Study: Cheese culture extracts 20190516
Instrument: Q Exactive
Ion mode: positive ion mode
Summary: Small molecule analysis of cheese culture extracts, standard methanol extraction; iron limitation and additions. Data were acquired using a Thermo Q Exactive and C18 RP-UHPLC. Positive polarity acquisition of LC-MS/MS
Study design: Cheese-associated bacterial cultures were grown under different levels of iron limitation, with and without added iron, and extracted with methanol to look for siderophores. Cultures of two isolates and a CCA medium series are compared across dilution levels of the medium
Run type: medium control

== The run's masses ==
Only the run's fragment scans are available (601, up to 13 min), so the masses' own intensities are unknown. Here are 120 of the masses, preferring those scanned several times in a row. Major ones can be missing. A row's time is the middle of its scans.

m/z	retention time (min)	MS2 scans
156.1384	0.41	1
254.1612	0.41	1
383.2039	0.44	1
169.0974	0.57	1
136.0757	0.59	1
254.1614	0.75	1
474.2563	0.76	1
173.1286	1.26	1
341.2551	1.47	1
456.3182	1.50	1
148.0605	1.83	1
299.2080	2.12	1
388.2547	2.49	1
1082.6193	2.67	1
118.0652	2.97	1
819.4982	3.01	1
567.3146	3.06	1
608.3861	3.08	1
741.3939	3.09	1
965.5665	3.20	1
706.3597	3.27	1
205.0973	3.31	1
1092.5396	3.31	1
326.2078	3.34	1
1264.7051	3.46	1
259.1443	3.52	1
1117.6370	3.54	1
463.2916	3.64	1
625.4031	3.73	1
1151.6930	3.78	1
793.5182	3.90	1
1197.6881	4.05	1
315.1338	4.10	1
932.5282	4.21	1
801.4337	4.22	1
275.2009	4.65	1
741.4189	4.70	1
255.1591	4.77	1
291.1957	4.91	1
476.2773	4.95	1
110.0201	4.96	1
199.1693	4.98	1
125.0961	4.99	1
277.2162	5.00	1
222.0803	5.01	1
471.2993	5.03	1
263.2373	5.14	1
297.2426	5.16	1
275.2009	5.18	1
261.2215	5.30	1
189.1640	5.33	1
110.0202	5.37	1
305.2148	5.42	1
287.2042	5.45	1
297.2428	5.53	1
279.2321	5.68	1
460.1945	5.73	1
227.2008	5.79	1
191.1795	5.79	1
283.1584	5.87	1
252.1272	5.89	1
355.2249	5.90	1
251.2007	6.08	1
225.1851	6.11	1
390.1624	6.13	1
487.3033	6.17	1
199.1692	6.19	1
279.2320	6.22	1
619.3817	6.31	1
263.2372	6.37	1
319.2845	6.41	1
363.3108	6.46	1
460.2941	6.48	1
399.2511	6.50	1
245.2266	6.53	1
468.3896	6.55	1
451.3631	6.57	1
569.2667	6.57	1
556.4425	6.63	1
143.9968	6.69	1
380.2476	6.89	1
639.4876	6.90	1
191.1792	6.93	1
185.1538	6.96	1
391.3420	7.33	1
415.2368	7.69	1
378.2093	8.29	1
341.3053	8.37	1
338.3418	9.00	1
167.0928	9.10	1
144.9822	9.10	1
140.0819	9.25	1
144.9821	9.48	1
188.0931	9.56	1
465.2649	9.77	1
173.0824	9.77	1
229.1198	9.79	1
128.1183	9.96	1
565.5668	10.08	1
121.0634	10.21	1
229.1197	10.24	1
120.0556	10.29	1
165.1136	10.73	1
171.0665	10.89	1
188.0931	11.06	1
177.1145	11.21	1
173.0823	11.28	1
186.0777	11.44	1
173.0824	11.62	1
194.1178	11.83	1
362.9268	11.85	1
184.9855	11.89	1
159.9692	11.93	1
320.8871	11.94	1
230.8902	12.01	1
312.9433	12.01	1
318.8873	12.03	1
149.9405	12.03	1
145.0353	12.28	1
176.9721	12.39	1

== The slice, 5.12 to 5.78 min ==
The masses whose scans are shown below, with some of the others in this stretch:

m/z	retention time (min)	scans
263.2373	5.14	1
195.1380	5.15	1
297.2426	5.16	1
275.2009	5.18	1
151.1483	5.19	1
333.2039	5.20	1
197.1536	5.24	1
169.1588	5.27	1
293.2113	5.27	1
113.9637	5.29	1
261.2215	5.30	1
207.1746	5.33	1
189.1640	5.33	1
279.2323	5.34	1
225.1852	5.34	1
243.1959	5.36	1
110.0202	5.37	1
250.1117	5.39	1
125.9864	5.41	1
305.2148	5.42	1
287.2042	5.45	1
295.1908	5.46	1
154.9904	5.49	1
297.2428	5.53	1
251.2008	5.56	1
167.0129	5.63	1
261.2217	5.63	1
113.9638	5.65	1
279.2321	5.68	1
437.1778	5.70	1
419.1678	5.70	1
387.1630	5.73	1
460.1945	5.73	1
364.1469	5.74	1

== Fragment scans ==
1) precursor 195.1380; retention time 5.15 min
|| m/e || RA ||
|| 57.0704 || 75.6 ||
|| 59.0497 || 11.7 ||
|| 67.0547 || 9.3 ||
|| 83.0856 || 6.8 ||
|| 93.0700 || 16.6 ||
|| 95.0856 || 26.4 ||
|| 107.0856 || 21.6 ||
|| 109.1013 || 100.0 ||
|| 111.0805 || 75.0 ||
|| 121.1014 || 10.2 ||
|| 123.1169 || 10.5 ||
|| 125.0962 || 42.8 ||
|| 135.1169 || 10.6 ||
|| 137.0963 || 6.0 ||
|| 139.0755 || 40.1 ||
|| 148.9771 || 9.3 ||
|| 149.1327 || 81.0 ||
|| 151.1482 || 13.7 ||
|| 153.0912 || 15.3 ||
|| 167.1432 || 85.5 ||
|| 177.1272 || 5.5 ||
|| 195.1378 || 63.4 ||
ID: The ion is C12H19O2+.
Peak formulas, by exact mass:
- 195.1378: C12H19O2+ (precursor)
- 177.1272: C12H17O+
- 167.1432: C11H19O+
- 153.0912: C9H13O2+
- 151.1482: C11H19+
- 149.1327: C11H17+
- 139.0755: C8H11O2+
- 137.0963: C9H13O+
- 135.1169: C10H15+
- 125.0962: C8H13O+
- 123.1169: C9H15+
- 121.1014: C9H13+
- 111.0805: C7H11O+
- 109.1013: C8H13+
- 107.0856: C8H11+
- 95.0856: C7H11+
- 93.0700: C7H9+
- 83.0856: C6H11+
- 67.0547: C5H7+
- 59.0497: C3H7O+
- 57.0704: C4H9+

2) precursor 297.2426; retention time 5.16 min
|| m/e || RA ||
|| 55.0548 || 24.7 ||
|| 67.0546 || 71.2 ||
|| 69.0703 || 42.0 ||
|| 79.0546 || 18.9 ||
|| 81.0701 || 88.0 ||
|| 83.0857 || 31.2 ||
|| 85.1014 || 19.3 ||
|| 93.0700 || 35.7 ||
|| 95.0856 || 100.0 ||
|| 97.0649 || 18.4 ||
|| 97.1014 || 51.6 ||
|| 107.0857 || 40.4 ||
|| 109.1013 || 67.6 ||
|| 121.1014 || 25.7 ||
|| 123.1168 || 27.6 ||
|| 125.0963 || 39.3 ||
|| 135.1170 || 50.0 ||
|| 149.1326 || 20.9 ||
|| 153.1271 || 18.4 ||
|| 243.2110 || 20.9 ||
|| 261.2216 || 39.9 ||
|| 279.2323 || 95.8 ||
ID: Tentatively the lipid FA 18:1;O2 (C18H34O4, [M+H-H2O]+).
Peak formulas, by exact mass:
- 279.2323: C18H31O2+
- 261.2216: C18H29O+
- 243.2110: C18H27+
- 153.1271: C10H17O+
- 149.1326: C11H17+
- 135.1170: C10H15+
- 125.0963: C8H13O+
- 123.1168: C9H15+
- 121.1014: C9H13+
- 109.1013: C8H13+
- 107.0857: C8H11+
- 97.1014: C7H13+
- 97.0649: C6H9O+
- 95.0856: C7H11+
- 93.0700: C7H9+
- 85.1014: C6H13+
- 83.0857: C6H11+
- 81.0701: C6H9+
- 79.0546: C6H7+
- 69.0703: C5H9+
- 67.0546: C5H7+
- 55.0548: C4H7+

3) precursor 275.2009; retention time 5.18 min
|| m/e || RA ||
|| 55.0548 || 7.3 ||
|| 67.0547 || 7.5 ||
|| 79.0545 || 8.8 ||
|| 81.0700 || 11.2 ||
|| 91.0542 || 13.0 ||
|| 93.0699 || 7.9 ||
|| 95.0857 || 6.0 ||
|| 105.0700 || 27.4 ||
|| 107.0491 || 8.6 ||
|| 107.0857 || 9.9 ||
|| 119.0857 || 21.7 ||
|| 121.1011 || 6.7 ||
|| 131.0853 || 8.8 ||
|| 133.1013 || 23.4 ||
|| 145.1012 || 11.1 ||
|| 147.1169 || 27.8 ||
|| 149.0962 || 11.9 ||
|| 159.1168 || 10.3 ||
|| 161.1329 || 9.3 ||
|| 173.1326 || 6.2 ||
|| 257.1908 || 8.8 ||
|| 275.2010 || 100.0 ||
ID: The ion is C18H27O2+.
Peak formulas, by exact mass:
- 275.2010: C18H27O2+ (precursor)
- 257.1908: C18H25O+
- 173.1326: C13H17+
- 161.1329: C12H17+
- 159.1168: C12H15+
- 149.0962: C10H13O+
- 147.1169: C11H15+
- 145.1012: C11H13+
- 133.1013: C10H13+
- 131.0853: C10H11+
- 121.1011: C9H13+
- 119.0857: C9H11+
- 107.0857: C8H11+
- 107.0491: C7H7O+
- 105.0700: C8H9+
- 95.0857: C7H11+
- 93.0699: C7H9+
- 91.0542: C7H7+
- 81.0700: C6H9+
- 79.0545: C6H7+
- 67.0547: C5H7+
- 55.0548: C4H7+

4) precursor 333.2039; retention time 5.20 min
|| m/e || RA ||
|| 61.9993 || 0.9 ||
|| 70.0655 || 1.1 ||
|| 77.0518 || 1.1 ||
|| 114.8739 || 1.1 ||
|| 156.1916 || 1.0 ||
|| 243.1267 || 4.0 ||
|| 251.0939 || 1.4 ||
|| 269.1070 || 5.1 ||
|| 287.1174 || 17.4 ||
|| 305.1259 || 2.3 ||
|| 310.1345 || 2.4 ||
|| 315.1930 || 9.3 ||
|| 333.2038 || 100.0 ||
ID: The ion is C18H30NaO4+. Another ion of the same compound would help confirm this.

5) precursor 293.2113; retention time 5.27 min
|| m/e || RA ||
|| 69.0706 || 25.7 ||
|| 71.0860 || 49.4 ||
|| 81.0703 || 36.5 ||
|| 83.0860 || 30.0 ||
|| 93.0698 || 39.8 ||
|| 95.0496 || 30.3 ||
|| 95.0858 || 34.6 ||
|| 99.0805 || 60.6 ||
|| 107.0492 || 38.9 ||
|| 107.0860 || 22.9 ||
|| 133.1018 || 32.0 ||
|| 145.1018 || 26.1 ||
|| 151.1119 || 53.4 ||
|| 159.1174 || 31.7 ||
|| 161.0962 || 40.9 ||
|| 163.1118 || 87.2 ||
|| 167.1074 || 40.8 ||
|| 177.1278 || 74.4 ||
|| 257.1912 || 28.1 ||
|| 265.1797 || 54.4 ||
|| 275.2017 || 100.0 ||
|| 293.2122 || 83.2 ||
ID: The ion is C18H29O3+.
Peak formulas, by exact mass:
- 293.2122: C18H29O3+ (precursor)
- 275.2017: C18H27O2+
- 265.1797: C16H25O3+
- 257.1912: C18H25O+
- 177.1278: C12H17O+
- 167.1074: C10H15O2+
- 163.1118: C11H15O+
- 161.0962: C11H13O+
- 159.1174: C12H15+
- 151.1119: C10H15O+
- 145.1018: C11H13+
- 133.1018: C10H13+
- 107.0860: C8H11+
- 107.0492: C7H7O+
- 99.0805: C6H11O+
- 95.0858: C7H11+
- 95.0496: C6H7O+
- 93.0698: C7H9+
- 83.0860: C6H11+
- 81.0703: C6H9+
- 71.0860: C5H11+
- 69.0706: C5H9+

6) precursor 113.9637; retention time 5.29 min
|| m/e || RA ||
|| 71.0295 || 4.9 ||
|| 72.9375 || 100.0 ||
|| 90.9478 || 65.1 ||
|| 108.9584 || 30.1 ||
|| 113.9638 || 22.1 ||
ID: Likely iron adduct ion: FeC2H4NO+.

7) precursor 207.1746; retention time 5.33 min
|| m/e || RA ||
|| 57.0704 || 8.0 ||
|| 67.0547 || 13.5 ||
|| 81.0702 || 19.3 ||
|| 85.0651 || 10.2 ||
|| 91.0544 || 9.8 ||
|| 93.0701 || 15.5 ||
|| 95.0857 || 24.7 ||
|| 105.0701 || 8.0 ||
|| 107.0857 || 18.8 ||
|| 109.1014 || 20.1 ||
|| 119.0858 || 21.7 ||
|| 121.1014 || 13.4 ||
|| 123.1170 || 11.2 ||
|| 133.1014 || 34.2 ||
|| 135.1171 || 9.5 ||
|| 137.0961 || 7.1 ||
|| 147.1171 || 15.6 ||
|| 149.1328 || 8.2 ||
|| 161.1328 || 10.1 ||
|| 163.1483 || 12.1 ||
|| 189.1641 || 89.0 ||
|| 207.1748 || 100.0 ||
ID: The ion is C14H23O+.
Peak formulas, by exact mass:
- 207.1748: C14H23O+ (precursor)
- 189.1641: C14H21+
- 163.1483: C12H19+
- 161.1328: C12H17+
- 149.1328: C11H17+
- 147.1171: C11H15+
- 137.0961: C9H13O+
- 135.1171: C10H15+
- 133.1014: C10H13+
- 123.1170: C9H15+
- 121.1014: C9H13+
- 119.0858: C9H11+
- 109.1014: C8H13+
- 107.0857: C8H11+
- 105.0701: C8H9+
- 95.0857: C7H11+
- 93.0701: C7H9+
- 91.0544: C7H7+
- 85.0651: C5H9O+
- 81.0702: C6H9+
- 67.0547: C5H7+
- 57.0704: C4H9+

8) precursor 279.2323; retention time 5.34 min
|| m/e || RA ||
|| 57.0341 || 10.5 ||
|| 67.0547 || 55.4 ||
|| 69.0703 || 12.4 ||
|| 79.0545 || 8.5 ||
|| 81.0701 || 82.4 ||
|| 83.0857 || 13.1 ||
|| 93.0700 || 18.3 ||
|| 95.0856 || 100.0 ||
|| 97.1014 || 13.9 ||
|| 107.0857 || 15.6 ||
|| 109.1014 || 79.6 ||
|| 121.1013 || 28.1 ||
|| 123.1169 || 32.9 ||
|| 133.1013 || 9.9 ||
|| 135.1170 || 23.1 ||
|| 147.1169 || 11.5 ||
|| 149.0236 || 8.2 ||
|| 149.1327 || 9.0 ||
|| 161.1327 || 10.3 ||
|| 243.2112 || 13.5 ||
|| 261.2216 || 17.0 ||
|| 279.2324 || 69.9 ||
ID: The ion is C18H31O2+.
Peak formulas, by exact mass:
- 279.2324: C18H31O2+ (precursor)
- 261.2216: C18H29O+
- 243.2112: C18H27+
- 161.1327: C12H17+
- 149.1327: C11H17+
- 147.1169: C11H15+
- 135.1170: C10H15+
- 133.1013: C10H13+
- 123.1169: C9H15+
- 121.1013: C9H13+
- 109.1014: C8H13+
- 107.0857: C8H11+
- 97.1014: C7H13+
- 95.0856: C7H11+
- 93.0700: C7H9+
- 83.0857: C6H11+
- 81.0701: C6H9+
- 79.0545: C6H7+
- 69.0703: C5H9+
- 67.0547: C5H7+
- 57.0341: C3H5O+

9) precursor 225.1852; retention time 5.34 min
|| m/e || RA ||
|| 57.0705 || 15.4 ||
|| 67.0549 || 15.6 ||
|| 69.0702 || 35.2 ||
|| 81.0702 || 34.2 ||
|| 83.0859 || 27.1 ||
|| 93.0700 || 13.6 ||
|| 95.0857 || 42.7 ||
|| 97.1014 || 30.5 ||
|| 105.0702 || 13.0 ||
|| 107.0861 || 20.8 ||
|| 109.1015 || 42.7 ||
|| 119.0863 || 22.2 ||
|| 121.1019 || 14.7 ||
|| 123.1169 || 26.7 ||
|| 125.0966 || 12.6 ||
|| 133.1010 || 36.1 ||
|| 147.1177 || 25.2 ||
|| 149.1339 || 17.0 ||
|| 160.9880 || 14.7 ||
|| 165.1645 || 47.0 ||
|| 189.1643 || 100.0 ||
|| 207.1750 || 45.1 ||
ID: The ion is C14H25O2+.
Peak formulas, by exact mass:
- 207.1750: C14H23O+
- 189.1643: C14H21+
- 165.1645: C12H21+
- 147.1177: C11H15+
- 125.0966: C8H13O+
- 123.1169: C9H15+
- 121.1019: C9H13+
- 119.0863: C9H11+
- 109.1015: C8H13+
- 107.0861: C8H11+
- 105.0702: C8H9+
- 97.1014: C7H13+
- 95.0857: C7H11+
- 93.0700: C7H9+
- 83.0859: C6H11+
- 81.0702: C6H9+
- 69.0702: C5H9+
- 67.0549: C5H7+
- 57.0705: C4H9+

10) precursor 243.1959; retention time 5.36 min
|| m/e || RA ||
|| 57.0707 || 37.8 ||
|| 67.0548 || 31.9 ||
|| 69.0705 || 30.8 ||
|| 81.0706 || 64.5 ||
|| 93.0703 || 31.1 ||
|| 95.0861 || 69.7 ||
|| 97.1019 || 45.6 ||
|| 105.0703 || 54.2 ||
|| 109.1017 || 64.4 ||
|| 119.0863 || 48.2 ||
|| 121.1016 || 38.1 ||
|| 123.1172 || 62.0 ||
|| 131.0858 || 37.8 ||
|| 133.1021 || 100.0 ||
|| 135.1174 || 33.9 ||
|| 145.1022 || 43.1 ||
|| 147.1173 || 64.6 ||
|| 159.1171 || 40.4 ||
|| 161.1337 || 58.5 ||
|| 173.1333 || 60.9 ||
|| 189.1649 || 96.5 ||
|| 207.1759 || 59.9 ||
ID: Likely formula C14H26O3 ([M+H]+, ion C14H27O3+).
Peak formulas, by exact mass:
- 189.1649: C14H21+
- 173.1333: C13H17+
- 161.1337: C12H17+
- 159.1171: C12H15+
- 147.1173: C11H15+
- 145.1022: C11H13+
- 133.1021: C10H13+
- 131.0858: C10H11+
- 123.1172: C9H15+
- 121.1016: C9H13+
- 119.0863: C9H11+
- 109.1017: C8H13+
- 105.0703: C8H9+
- 97.1019: C7H13+
- 95.0861: C7H11+
- 93.0703: C7H9+
- 81.0706: C6H9+
- 69.0705: C5H9+
- 67.0548: C5H7+
- 57.0707: C4H9+

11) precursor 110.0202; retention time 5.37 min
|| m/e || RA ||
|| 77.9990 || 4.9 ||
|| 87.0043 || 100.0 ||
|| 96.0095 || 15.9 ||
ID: Reads as inorganic or metal-containing ion.

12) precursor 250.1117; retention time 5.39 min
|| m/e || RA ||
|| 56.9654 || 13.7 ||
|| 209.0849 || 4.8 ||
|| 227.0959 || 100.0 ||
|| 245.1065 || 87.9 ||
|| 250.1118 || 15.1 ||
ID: Likely calcium adduct ion: CaC12H20NO2+.

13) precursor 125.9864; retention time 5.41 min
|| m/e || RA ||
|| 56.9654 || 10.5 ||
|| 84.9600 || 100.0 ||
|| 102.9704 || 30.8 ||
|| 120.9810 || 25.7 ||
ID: Likely calcium adduct ion: CaC3H4NO2+.

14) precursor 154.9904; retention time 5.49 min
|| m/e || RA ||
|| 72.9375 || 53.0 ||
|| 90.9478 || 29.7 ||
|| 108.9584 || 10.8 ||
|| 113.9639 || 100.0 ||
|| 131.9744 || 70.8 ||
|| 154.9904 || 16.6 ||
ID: Reads as inorganic or metal-containing ion.

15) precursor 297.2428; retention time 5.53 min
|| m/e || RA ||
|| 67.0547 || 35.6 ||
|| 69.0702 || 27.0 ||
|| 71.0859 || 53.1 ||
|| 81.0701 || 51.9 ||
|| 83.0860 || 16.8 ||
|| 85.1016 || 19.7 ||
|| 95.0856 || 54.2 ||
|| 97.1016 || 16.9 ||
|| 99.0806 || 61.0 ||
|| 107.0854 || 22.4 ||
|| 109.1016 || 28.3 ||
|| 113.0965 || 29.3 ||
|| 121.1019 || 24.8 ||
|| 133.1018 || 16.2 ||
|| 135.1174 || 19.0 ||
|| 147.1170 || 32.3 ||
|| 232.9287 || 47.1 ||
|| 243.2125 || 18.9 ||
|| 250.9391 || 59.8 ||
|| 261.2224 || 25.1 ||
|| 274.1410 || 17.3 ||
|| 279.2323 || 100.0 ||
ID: The ion is C18H33O3+.
Peak formulas, by exact mass:
- 279.2323: C18H31O2+
- 261.2224: C18H29O+
- 147.1170: C11H15+
- 135.1174: C10H15+
- 133.1018: C10H13+
- 121.1019: C9H13+
- 113.0965: C7H13O+
- 109.1016: C8H13+
- 107.0854: C8H11+
- 99.0806: C6H11O+
- 97.1016: C7H13+
- 95.0856: C7H11+
- 85.1016: C6H13+
- 83.0860: C6H11+
- 81.0701: C6H9+
- 71.0859: C5H11+
- 69.0702: C5H9+
- 67.0547: C5H7+

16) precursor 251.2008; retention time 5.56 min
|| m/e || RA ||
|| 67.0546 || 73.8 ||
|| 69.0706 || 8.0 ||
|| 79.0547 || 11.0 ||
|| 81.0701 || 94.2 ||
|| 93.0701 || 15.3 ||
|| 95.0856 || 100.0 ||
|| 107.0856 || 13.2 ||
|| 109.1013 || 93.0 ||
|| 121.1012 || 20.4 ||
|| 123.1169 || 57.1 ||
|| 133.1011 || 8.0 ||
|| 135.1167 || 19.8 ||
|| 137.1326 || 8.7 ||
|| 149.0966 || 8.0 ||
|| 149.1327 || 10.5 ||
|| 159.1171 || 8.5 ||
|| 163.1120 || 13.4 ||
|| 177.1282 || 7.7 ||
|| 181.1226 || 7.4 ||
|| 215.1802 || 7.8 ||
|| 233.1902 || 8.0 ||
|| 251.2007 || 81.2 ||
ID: The ion is C16H27O2+.
Peak formulas, by exact mass:
- 251.2007: C16H27O2+ (precursor)
- 233.1902: C16H25O+
- 215.1802: C16H23+
- 181.1226: C11H17O2+
- 177.1282: C12H17O+
- 163.1120: C11H15O+
- 149.1327: C11H17+
- 149.0966: C10H13O+
- 137.1326: C10H17+
- 135.1167: C10H15+
- 133.1011: C10H13+
- 123.1169: C9H15+
- 121.1012: C9H13+
- 109.1013: C8H13+
- 107.0856: C8H11+
- 95.0856: C7H11+
- 93.0701: C7H9+
- 81.0701: C6H9+
- 79.0547: C6H7+
- 69.0706: C5H9+
- 67.0546: C5H7+

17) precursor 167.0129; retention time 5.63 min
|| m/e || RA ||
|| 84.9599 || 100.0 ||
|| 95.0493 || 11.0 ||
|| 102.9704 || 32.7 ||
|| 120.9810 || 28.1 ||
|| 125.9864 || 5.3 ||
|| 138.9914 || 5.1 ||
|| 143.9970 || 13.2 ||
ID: Reads as inorganic or metal-containing ion.

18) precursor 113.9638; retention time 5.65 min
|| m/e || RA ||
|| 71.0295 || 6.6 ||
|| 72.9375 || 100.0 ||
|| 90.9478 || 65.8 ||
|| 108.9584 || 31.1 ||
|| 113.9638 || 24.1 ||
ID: Likely iron adduct ion: FeC2H4NO+.

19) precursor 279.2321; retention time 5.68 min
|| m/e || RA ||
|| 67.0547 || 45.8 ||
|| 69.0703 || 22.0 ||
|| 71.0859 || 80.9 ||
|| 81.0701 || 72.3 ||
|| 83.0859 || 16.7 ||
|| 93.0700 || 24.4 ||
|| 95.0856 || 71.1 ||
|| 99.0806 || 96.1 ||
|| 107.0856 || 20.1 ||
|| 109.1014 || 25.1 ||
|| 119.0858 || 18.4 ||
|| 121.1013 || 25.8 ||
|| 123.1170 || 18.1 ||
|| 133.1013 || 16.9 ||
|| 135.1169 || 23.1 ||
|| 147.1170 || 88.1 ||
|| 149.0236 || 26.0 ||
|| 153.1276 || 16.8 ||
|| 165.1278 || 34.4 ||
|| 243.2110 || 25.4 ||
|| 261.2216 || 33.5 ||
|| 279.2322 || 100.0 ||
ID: The ion is C18H31O2+. Likely class: Fatty Acyls.
Peak formulas, by exact mass:
- 279.2322: C18H31O2+ (precursor)
- 261.2216: C18H29O+
- 243.2110: C18H27+
- 165.1278: C11H17O+
- 153.1276: C10H17O+
- 147.1170: C11H15+
- 135.1169: C10H15+
- 133.1013: C10H13+
- 123.1170: C9H15+
- 121.1013: C9H13+
- 119.0858: C9H11+
- 109.1014: C8H13+
- 107.0856: C8H11+
- 99.0806: C6H11O+
- 95.0856: C7H11+
- 93.0700: C7H9+
- 83.0859: C6H11+
- 81.0701: C6H9+
- 71.0859: C5H11+
- 69.0703: C5H9+
- 67.0547: C5H7+

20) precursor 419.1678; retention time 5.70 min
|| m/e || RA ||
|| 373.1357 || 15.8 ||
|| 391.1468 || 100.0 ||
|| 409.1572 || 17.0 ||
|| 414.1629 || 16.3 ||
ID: No confident formula. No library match.

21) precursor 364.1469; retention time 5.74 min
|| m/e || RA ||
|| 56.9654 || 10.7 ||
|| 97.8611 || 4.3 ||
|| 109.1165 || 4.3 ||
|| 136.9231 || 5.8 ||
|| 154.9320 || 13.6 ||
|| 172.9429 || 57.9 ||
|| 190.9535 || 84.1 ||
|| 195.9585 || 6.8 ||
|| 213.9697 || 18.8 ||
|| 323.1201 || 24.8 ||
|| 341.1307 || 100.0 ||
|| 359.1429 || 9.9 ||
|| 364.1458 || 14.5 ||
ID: Reads as metal adduct ion.

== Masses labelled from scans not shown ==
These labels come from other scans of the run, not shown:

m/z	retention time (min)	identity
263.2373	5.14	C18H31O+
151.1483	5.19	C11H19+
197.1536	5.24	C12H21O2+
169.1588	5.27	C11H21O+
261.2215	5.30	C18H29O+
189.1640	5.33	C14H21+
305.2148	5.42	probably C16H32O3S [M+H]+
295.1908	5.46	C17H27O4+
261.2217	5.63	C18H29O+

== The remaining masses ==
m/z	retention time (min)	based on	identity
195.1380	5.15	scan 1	C12H19O2+
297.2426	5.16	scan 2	tentatively FA 18:1;O2, C18H34O4 [M+H-H2O]+
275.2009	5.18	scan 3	C18H27O2+
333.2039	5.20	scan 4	probably C18H30NaO4+
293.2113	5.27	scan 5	C18H29O3+
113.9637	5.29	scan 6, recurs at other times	probably an iron adduct ion (perhaps background, or a peak's tail)
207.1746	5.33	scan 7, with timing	probably [M+H-2H2O]+ of the molecule that gives 243.1959 (C14H26O3)
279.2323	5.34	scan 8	C18H31O2+
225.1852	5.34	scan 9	C14H25O2+
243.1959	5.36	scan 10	probably C14H26O3 [M+H]+
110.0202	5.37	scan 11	probably an inorganic or metal-containing ion
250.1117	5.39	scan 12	probably a calcium adduct ion
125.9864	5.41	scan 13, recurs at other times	probably a calcium adduct ion (perhaps background, or a peak's tail)
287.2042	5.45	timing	probably [M+H-H2O]+ of the molecule that gives 305.2148 (C16H32O3S)
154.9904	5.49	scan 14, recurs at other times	probably an inorganic or metal-containing ion (perhaps background, or a peak's tail)
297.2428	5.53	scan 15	C18H33O3+
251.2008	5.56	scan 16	C16H27O2+
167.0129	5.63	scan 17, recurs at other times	probably an inorganic or metal-containing ion (perhaps background, or a peak's tail)
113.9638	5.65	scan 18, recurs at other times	probably an iron adduct ion (perhaps background, or a peak's tail)
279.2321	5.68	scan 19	C18H31O2+
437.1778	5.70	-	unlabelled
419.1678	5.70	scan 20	unlabelled
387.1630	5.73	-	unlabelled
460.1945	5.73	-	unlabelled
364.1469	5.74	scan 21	probably a metal adduct ion

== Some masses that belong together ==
- At 5.36 min, 2 masses probably come from one molecule, C14H26O3: 243.1959 [M+H]+ and 207.1746 [M+H-2H2O]+.
- At 5.42 min, 2 masses probably come from one molecule, C16H32O3S: 305.2148 [M+H]+ and 287.2042 [M+H-H2O]+.